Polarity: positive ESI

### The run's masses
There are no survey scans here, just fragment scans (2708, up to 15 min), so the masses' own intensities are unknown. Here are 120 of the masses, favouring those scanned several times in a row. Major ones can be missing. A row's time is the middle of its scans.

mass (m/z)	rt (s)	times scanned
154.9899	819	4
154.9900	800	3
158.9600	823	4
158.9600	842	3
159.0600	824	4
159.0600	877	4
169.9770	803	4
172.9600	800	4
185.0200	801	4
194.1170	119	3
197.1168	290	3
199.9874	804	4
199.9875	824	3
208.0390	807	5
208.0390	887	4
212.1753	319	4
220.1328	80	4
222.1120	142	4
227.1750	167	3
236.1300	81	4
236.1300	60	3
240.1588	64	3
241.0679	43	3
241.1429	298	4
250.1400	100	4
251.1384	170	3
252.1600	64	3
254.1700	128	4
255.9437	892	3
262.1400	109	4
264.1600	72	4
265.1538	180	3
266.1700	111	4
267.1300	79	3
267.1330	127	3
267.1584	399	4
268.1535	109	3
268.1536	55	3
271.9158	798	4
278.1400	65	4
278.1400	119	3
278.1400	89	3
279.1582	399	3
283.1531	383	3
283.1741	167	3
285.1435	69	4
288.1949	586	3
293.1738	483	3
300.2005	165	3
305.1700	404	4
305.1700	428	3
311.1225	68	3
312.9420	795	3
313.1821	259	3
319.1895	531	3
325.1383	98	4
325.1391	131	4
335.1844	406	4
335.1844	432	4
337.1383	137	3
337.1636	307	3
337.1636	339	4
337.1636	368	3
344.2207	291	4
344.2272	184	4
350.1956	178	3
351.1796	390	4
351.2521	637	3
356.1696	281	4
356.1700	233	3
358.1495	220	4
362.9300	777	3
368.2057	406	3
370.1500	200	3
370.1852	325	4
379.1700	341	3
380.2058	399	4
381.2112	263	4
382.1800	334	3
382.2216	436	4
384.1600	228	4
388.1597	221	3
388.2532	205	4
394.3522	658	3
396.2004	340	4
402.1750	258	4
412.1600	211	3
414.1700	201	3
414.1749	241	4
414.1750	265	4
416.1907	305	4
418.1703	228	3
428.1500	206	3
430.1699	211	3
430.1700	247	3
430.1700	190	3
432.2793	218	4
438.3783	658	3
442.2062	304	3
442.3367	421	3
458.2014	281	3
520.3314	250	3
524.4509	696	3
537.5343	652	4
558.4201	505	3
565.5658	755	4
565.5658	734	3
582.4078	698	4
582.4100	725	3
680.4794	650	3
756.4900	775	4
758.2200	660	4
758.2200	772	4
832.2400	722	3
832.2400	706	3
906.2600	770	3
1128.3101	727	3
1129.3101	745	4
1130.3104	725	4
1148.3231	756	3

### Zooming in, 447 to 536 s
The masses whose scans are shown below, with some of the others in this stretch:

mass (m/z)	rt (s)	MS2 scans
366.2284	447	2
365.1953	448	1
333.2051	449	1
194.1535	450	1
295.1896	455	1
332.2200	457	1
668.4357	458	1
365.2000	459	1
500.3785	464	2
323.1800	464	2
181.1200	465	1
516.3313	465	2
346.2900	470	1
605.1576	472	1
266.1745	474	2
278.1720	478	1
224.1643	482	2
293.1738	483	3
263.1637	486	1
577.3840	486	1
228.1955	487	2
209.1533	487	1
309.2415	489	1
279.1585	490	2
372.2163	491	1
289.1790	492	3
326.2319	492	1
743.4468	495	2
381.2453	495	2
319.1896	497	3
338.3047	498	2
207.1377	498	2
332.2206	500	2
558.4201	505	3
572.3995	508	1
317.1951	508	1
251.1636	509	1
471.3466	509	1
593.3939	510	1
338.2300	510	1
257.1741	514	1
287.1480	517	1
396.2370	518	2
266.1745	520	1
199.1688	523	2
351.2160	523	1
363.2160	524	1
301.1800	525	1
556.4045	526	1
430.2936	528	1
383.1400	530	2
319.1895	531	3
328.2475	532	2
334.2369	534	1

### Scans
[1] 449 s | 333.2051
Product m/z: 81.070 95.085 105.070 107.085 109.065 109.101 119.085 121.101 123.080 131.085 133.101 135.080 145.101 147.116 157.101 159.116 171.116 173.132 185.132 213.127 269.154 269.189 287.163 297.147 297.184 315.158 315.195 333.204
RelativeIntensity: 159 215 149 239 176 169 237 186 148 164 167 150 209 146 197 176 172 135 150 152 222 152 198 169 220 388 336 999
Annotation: Composition C20H29O4+; not identified further.
Fragment ions: 81.070 C6H9+; 95.085 C7H11+; 105.070 C8H9+; 107.085 C8H11+; 109.065 C7H9O+; 109.101 C8H13+; 119.085 C9H11+; 123.080 C8H11O+; 131.085 C10H11+; 135.080 C9H11O+; 147.116 C11H15+; 157.101 C12H13+; 159.116 C12H15+; 171.116 C13H15+; 173.132 C13H17+; 185.132 C14H17+; 213.127 C15H17O+; 269.154 C18H21O2+; 269.189 C19H25O+ (loss of CH2O2 + H2O); 287.163 C18H23O3+ (loss of C2H6O); 297.184 C20H25O2+ (loss of 2 H2O); 315.195 C20H27O3+ (loss of H2O); 333.204 C20H29O4+ (precursor)

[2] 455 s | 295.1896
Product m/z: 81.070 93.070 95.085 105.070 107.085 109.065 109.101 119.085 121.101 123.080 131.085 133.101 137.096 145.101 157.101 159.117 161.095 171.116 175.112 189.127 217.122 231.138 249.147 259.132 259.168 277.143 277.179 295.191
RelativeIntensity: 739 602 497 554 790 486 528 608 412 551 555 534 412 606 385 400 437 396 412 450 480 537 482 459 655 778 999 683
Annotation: Ion C17H27O4+, likely [M+H]+ of C17H26O4; structure open.
Fragment ions: 81.070 C6H9+; 93.070 C7H9+; 95.085 C7H11+; 105.070 C8H9+; 107.085 C8H11+; 109.065 C7H9O+; 109.101 C8H13+; 119.085 C9H11+; 123.080 C8H11O+; 131.085 C10H11+; 137.096 C9H13O+; 157.101 C12H13+; 159.117 C12H15+; 161.095 C11H13O+; 175.112 C12H15O+; 189.127 C13H17O+; 217.122 C14H17O2+; 231.138 C15H19O2+; 249.147 C15H21O3+ (loss of C2H6O); 259.168 C17H23O2+ (loss of 2 H2O); 277.179 C17H25O3+ (loss of H2O); 295.191 C17H27O4+ (precursor)

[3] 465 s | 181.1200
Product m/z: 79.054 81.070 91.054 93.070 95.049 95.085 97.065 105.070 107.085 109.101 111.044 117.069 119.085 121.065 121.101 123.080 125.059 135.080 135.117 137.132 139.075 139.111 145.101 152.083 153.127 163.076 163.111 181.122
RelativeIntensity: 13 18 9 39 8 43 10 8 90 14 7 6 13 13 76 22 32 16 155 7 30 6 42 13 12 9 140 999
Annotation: Low-mass fragments fit 163.111 C11H15O+, 153.127 C10H17O+, 135.117 C10H15+, 135.080 C9H11O+, 123.080 C8H11O+, 121.065 C8H9O+, 119.085 C9H11+, 109.101 C8H13+, 107.085 C8H11+.

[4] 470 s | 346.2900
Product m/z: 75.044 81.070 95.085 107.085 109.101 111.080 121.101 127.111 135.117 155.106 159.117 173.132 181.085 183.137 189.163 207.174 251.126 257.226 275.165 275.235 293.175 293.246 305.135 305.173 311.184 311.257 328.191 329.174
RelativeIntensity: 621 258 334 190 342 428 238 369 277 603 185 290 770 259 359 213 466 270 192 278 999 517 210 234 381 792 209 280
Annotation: Low-mass fragments fit 135.117 C10H15+, 127.111 C8H15O+, 111.080 C7H11O+, 109.101 C8H13+, 107.085 C8H11+, 95.085 C7H11+, 81.070 C6H9+, 75.044 C3H7O2+.

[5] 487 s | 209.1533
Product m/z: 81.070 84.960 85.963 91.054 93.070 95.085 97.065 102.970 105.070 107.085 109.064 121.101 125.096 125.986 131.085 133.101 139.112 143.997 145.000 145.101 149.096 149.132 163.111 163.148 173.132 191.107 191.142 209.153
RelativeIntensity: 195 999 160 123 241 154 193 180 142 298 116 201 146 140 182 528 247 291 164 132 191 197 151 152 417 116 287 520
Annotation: Composition C13H21O2+; not identified further.
Fragment ions: 81.070 C6H9+; 91.054 C7H7+; 93.070 C7H9+; 95.085 C7H11+; 97.065 C6H9O+; 105.070 C8H9+; 107.085 C8H11+; 109.064 C7H9O+; 125.096 C8H13O+ (loss of C5H8O); 131.085 C10H11+; 139.112 C9H15O+ (loss of C4H6O); 149.096 C10H13O+ (loss of C3H8O); 149.132 C11H17+ (loss of C2H4O2); 163.111 C11H15O+ (loss of C2H6O); 163.148 C12H19+ (loss of CH2O2); 173.132 C13H17+ (loss of 2 H2O); 191.142 C13H19O+ (loss of H2O); 209.153 C13H21O2+ (precursor)

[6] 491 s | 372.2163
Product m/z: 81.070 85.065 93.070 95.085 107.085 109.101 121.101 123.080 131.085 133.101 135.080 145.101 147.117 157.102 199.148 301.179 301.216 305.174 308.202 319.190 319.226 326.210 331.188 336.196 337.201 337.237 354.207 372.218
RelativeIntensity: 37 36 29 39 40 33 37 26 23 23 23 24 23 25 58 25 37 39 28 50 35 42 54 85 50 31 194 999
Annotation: Composition C22H30NO4+; not identified further.
Fragment ions: 81.070 C6H9+; 85.065 C5H9O+; 93.070 C7H9+; 95.085 C7H11+; 107.085 C8H11+; 109.101 C8H13+; 123.080 C8H11O+; 131.085 C10H11+; 135.080 C9H11O+; 147.117 C11H15+; 157.102 C12H13+; 199.148 C15H19+; 301.179 C19H25O3+ (loss of C3H5NO); 301.216 C20H29O2+ (loss of C2HNO2); 305.174 C18H25O4+ (loss of C4H5N); 319.190 C19H27O4+ (loss of C3H3N); 326.210 C21H28NO2+ (loss of CH2O2); 336.196 C22H26NO2+ (loss of 2 H2O); 354.207 C22H28NO3+ (loss of H2O); 372.218 C22H30NO4+ (precursor)

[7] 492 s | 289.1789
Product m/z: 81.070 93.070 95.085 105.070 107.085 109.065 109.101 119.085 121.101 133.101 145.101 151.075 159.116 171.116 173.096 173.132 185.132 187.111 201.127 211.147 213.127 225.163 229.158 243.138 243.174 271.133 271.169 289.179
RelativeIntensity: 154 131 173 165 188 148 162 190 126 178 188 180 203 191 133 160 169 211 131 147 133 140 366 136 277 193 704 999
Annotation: Level 3: related to the [M+H]+ ion of 3,8,12,16-tetramethyl-7,18-dioxatricyclo[13.3.0.06,8]octadeca-2,11,15-trien-17-one, CC1=CCCC2(C)OC2CCC(C)=CC2OC(=O)C(C)=C2CC1, with -C2H4 (-28.0313 Da). Likely C18H24O3, observed as [M+H]+. The link is tentative.
Fragment ions: 81.070 C6H9+; 93.070 C7H9+; 95.085 C7H11+; 105.070 C8H9+; 107.085 C8H11+; 109.101 C8H13+; 119.085 C9H11+; 159.116 C12H15+; 171.116 C13H15+; 173.096 C12H13O+; 173.132 C13H17+; 185.132 C14H17+; 201.127 C14H17O+ (loss of C4H8O2); 211.147 C16H19+ (loss of C2H6O3); 213.127 C15H17O+ (loss of C3H8O2); 225.163 C17H21+ (loss of CH2O2 + H2O); 229.158 C16H21O+ (loss of C2H4O2); 243.174 C17H23O+ (loss of CH2O2); 271.169 C18H23O2+ (loss of H2O); 289.179 C18H25O3+ (precursor)

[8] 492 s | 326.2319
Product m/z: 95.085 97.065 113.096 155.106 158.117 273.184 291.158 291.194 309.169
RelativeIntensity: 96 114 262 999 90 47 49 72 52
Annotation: Composition C18H32NO4+; not identified further.
Fragment ions: 95.085 C7H11+; 97.065 C6H9O+; 113.096 C7H13O+; 155.106 C9H15O2+; 158.117 C8H16NO2+; 273.184 C18H25O2+ (loss of 2 H2O + NH3); 291.194 C18H27O3+ (loss of H2O + NH3)

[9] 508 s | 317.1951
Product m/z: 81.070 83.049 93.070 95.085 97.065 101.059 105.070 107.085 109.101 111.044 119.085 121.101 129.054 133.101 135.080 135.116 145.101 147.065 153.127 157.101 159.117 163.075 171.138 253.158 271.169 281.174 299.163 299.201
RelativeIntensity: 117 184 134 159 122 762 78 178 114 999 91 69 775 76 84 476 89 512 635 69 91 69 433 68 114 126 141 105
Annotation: Ion C16H29O6+, likely [M+H]+ of C16H28O6; structure open.
Fragment ions: 81.070 C6H9+; 83.049 C5H7O+; 93.070 C7H9+; 95.085 C7H11+; 97.065 C6H9O+; 101.059 C5H9O2+; 105.070 C8H9+; 107.085 C8H11+; 109.101 C8H13+; 111.044 C6H7O2+; 119.085 C9H11+; 129.054 C6H9O3+; 135.080 C9H11O+; 135.116 C10H15+; 147.065 C6H11O4+; 153.127 C10H17O+; 157.101 C12H13+; 159.117 C12H15+; 163.075 C10H11O2+; 171.138 C10H19O2+; 281.174 C16H25O4+ (loss of 2 H2O)

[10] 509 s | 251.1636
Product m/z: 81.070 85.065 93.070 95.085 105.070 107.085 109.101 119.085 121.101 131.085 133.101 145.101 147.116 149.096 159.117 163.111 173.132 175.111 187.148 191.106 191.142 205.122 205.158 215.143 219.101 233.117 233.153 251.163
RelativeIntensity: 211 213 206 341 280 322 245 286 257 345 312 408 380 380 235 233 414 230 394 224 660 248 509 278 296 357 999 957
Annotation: Ion C15H23O3+, likely [M+H]+ of C15H22O3; structure open.
Fragment ions: 81.070 C6H9+; 85.065 C5H9O+; 93.070 C7H9+; 95.085 C7H11+; 105.070 C8H9+; 107.085 C8H11+; 109.101 C8H13+; 119.085 C9H11+; 131.085 C10H11+; 147.116 C11H15+; 149.096 C10H13O+; 159.117 C12H15+ (loss of C3H8O3); 163.111 C11H15O+ (loss of C4H8O2); 173.132 C13H17+ (loss of C2H6O3); 175.111 C12H15O+ (loss of C3H8O2); 187.148 C14H19+ (loss of CH2O2 + H2O); 191.106 C12H15O2+ (loss of C3H8O); 191.142 C13H19O+ (loss of C2H4O2); 205.122 C13H17O2+ (loss of C2H6O); 205.158 C14H21O+ (loss of CH2O2); 215.143 C15H19O+ (loss of 2 H2O); 233.153 C15H21O2+ (loss of H2O); 251.163 C15H23O3+ (precursor)

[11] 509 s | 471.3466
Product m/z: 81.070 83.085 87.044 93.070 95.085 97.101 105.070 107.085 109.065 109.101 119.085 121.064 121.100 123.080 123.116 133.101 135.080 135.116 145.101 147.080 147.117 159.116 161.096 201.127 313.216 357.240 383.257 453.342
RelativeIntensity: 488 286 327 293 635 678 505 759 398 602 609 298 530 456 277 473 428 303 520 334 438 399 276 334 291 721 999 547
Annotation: Composition C30H47O4+; not identified further.
Fragment ions: 81.070 C6H9+; 83.085 C6H11+; 87.044 C4H7O2+; 93.070 C7H9+; 95.085 C7H11+; 97.101 C7H13+; 105.070 C8H9+; 107.085 C8H11+; 109.065 C7H9O+; 109.101 C8H13+; 119.085 C9H11+; 121.064 C8H9O+; 123.080 C8H11O+; 123.116 C9H15+; 135.080 C9H11O+; 135.116 C10H15+; 147.080 C10H11O+; 147.117 C11H15+; 159.116 C12H15+; 161.096 C11H13O+; 201.127 C14H17O+; 313.216 C21H29O2+; 357.240 C23H33O3+; 383.257 C25H35O3+ (loss of C5H12O)

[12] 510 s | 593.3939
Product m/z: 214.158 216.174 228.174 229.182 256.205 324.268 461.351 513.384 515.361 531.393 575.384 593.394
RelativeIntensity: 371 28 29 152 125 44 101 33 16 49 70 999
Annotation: Formula only (level 4): ion C36H53N2O5+; adduct uncertain.
Fragment ions: 214.158 C15H20N+; 216.174 C15H22N+; 228.174 C16H22N+; 229.182 C16H23N+•; 256.205 C18H26N+; 324.268 C23H34N+; 461.351 C31H45N2O+; 515.361 C34H47N2O2+ (loss of C2H6O3); 531.393 C35H51N2O2+ (loss of CH2O3); 575.384 C36H51N2O4+ (loss of H2O); 593.394 C36H53N2O5+ (precursor)

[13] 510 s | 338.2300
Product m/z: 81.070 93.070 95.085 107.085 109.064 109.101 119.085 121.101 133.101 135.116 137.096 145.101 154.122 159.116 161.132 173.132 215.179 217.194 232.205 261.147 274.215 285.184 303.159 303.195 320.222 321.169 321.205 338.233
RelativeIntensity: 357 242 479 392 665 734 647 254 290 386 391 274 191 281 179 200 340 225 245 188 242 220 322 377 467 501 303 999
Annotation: Precursor loses CH2O2 + H2O to 274.215. Low-mass fragments fit 173.132 C13H17+, 161.132 C12H17+, 154.122 C9H16NO+, 137.096 C9H13O+, 135.116 C10H15+, 119.085 C9H11+, 109.101 C8H13+, 109.064 C7H9O+, 107.085 C8H11+, 95.085 C7H11+, 93.070 C7H9+, 81.070 C6H9+.

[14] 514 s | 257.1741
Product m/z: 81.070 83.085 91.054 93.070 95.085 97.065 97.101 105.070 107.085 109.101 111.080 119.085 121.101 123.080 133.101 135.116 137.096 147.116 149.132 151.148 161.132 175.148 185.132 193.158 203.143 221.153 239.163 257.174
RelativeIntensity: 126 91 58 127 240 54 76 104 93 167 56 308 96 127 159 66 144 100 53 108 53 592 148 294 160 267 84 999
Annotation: A weak lead: FA 14:2;O2, C14H24O4, [M+H]+.
Fragment ions: 81.070 C6H9+; 83.085 C6H11+; 91.054 C7H7+; 93.070 C7H9+; 95.085 C7H11+; 97.065 C6H9O+; 97.101 C7H13+; 105.070 C8H9+; 107.085 C8H11+; 109.101 C8H13+; 111.080 C7H11O+; 119.085 C9H11+; 123.080 C8H11O+; 135.116 C10H15+; 137.096 C9H13O+; 147.116 C11H15+; 149.132 C11H17+; 151.148 C11H19+; 161.132 C12H17+; 175.148 C13H19+; 185.132 C14H17+; 193.158 C13H21O+ (loss of CH2O2 + H2O); 203.143 C14H19O+ (loss of 3 H2O); 221.153 C14H21O2+ (loss of 2 H2O); 239.163 C14H23O3+ (loss of H2O); 257.174 C14H25O4+ (precursor)

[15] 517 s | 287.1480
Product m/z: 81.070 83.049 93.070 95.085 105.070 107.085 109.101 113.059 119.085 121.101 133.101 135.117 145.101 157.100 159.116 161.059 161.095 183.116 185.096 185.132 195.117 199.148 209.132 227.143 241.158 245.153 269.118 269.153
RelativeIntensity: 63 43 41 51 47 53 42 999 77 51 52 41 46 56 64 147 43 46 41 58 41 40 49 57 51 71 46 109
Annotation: Ion C14H23O6+, likely [M+H]+ of C14H22O6; structure open.
Possible structures for C14H22O6 [M+H]+ (probability): C=C(C)C(=O)OCCOCCOCCOC(=O)C(=C)C, p=27%; other, p=73%
Fragment ions: 81.070 C6H9+; 83.049 C5H7O+; 93.070 C7H9+; 95.085 C7H11+; 105.070 C8H9+; 107.085 C8H11+; 109.101 C8H13+; 113.059 C6H9O2+; 119.085 C9H11+; 135.117 C10H15+; 157.100 C12H13+; 159.116 C12H15+; 161.095 C11H13O+; 185.096 C13H13O+

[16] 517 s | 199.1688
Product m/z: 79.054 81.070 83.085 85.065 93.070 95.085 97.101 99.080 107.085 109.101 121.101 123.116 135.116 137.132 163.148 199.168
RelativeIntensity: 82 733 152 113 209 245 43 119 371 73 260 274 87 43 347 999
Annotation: Composition C12H23O2+; not identified further.
Fragment ions: 79.054 C6H7+; 81.070 C6H9+; 83.085 C6H11+; 85.065 C5H9O+; 93.070 C7H9+; 95.085 C7H11+; 97.101 C7H13+; 99.080 C6H11O+; 107.085 C8H11+; 109.101 C8H13+ (loss of C4H10O2); 123.116 C9H15+ (loss of C3H8O2); 135.116 C10H15+; 137.132 C10H17+ (loss of C2H6O2); 163.148 C12H19+ (loss of 2 H2O); 199.168 C12H23O2+ (precursor)

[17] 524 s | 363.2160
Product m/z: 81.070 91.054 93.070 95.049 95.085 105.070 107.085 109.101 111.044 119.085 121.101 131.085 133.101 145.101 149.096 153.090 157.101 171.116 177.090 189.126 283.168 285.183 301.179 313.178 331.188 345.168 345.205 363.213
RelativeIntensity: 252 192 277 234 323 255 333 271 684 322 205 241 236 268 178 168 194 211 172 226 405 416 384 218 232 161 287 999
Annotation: Precursor loses H2O to 345.205. Low-mass fragments fit 171.116 C13H15+, 157.101 C12H13+, 149.096 C10H13O+, 131.085 C10H11+, 119.085 C9H11+, 111.044 C6H7O2+, 109.101 C8H13+, 107.085 C8H11+, 105.070 C8H9+, 95.085 C7H11+, 95.049 C6H7O+, 93.070 C7H9+, 91.054 C7H7+, 81.070 C6H9+. Possible markers: 91.054 (benzyl or tropylium).

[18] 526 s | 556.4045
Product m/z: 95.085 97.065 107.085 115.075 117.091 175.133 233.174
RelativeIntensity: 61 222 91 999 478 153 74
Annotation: Ion C27H58NO10+, likely [M+NH4]+ of C27H54O10; structure open.
Fragment ions: 95.085 C7H11+; 97.065 C6H9O+; 107.085 C8H11+; 115.075 C6H11O2+; 117.091 C6H13O2+; 175.133 C9H19O3+; 233.174 C12H25O4+

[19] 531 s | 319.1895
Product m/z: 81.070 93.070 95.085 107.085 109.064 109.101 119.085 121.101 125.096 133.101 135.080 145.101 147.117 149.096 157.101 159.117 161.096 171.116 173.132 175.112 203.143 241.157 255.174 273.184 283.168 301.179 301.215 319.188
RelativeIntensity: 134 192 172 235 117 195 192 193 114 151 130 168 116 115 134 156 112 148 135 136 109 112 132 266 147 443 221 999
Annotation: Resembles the [M+H]+ spectrum of Burrodin (C=C1C(=O)OC2CC(C)C3C(O)CC(=O)C3(C)CC12, m/z 265.1434); the precursor differs by +C4H6. Formula C19H26O4, [M+H]+. Treat the relationship as a lead only.
Fragment ions: 81.070 C6H9+; 93.070 C7H9+; 95.085 C7H11+; 107.085 C8H11+; 109.064 C7H9O+; 109.101 C8H13+; 119.085 C9H11+; 135.080 C9H11O+; 147.117 C11H15+; 149.096 C10H13O+; 157.101 C12H13+; 159.117 C12H15+; 171.116 C13H15+; 173.132 C13H17+; 175.112 C12H15O+; 203.143 C14H19O+; 255.174 C18H23O+ (loss of CH2O2 + H2O); 273.184 C18H25O2+ (loss of CH2O2); 283.168 C19H23O2+ (loss of 2 H2O); 301.179 C19H25O3+ (loss of H2O); 319.188 C19H27O4+ (precursor)

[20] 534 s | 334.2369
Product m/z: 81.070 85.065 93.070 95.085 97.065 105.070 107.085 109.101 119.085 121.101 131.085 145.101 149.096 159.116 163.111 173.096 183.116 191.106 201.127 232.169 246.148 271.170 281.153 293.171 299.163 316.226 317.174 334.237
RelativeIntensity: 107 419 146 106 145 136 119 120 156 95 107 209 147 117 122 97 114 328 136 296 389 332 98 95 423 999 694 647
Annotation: Composition C20H32NO3+; not identified further.
Fragment ions: 81.070 C6H9+; 85.065 C5H9O+; 93.070 C7H9+; 95.085 C7H11+; 97.065 C6H9O+; 105.070 C8H9+; 107.085 C8H11+; 109.101 C8H13+; 119.085 C9H11+; 131.085 C10H11+; 149.096 C10H13O+; 159.116 C12H15+; 163.111 C11H15O+; 173.096 C12H13O+; 183.116 C14H15+; 191.106 C12H15O2+; 201.127 C14H17O+; 232.169 C15H22NO+; 246.148 C15H20NO2+ (loss of C5H12O); 316.226 C20H30NO2+ (loss of H2O); 334.237 C20H32NO3+ (precursor)

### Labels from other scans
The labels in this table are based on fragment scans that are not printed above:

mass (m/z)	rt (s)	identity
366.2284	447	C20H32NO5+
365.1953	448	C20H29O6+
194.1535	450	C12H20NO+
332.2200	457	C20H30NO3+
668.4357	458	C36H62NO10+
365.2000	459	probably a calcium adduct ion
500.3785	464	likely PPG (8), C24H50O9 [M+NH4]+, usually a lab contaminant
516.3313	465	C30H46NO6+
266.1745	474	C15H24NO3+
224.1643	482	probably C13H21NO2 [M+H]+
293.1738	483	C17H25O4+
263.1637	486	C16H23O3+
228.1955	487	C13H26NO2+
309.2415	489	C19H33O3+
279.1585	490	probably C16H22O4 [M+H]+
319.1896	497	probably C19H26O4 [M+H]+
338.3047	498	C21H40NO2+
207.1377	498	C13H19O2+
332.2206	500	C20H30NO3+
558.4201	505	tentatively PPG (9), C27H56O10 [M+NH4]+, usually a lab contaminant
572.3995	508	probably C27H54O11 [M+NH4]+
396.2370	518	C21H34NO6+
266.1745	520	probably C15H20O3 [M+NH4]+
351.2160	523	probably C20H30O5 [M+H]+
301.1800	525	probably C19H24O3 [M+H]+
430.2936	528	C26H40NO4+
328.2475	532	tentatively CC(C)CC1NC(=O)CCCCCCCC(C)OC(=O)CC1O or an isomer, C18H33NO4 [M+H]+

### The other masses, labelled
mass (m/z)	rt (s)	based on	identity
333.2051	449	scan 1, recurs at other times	C20H29O4+ (perhaps background, or a peak's tail)
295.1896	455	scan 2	probably C17H26O4 [M+H]+
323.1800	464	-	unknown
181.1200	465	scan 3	unknown
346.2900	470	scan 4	unknown
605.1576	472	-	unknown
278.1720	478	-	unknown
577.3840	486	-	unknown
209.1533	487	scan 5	C13H21O2+
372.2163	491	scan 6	C22H30NO4+
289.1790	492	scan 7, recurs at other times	probably C18H24O3 [M+H]+ (perhaps background, or a peak's tail)
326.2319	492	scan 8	C18H32NO4+
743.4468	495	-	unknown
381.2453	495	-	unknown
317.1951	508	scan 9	probably C16H28O6 [M+H]+
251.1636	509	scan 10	probably C15H22O3 [M+H]+
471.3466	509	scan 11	C30H47O4+
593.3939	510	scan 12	C36H53N2O5+
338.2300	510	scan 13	unknown
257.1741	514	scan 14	tentatively FA 14:2;O2, C14H24O4 [M+H]+
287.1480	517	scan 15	probably C14H22O6 [M+H]+
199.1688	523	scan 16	C12H23O2+
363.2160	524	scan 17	unknown
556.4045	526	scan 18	probably C27H54O10 [M+NH4]+
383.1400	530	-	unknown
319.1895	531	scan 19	probably C19H26O4 [M+H]+
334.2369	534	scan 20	C20H32NO3+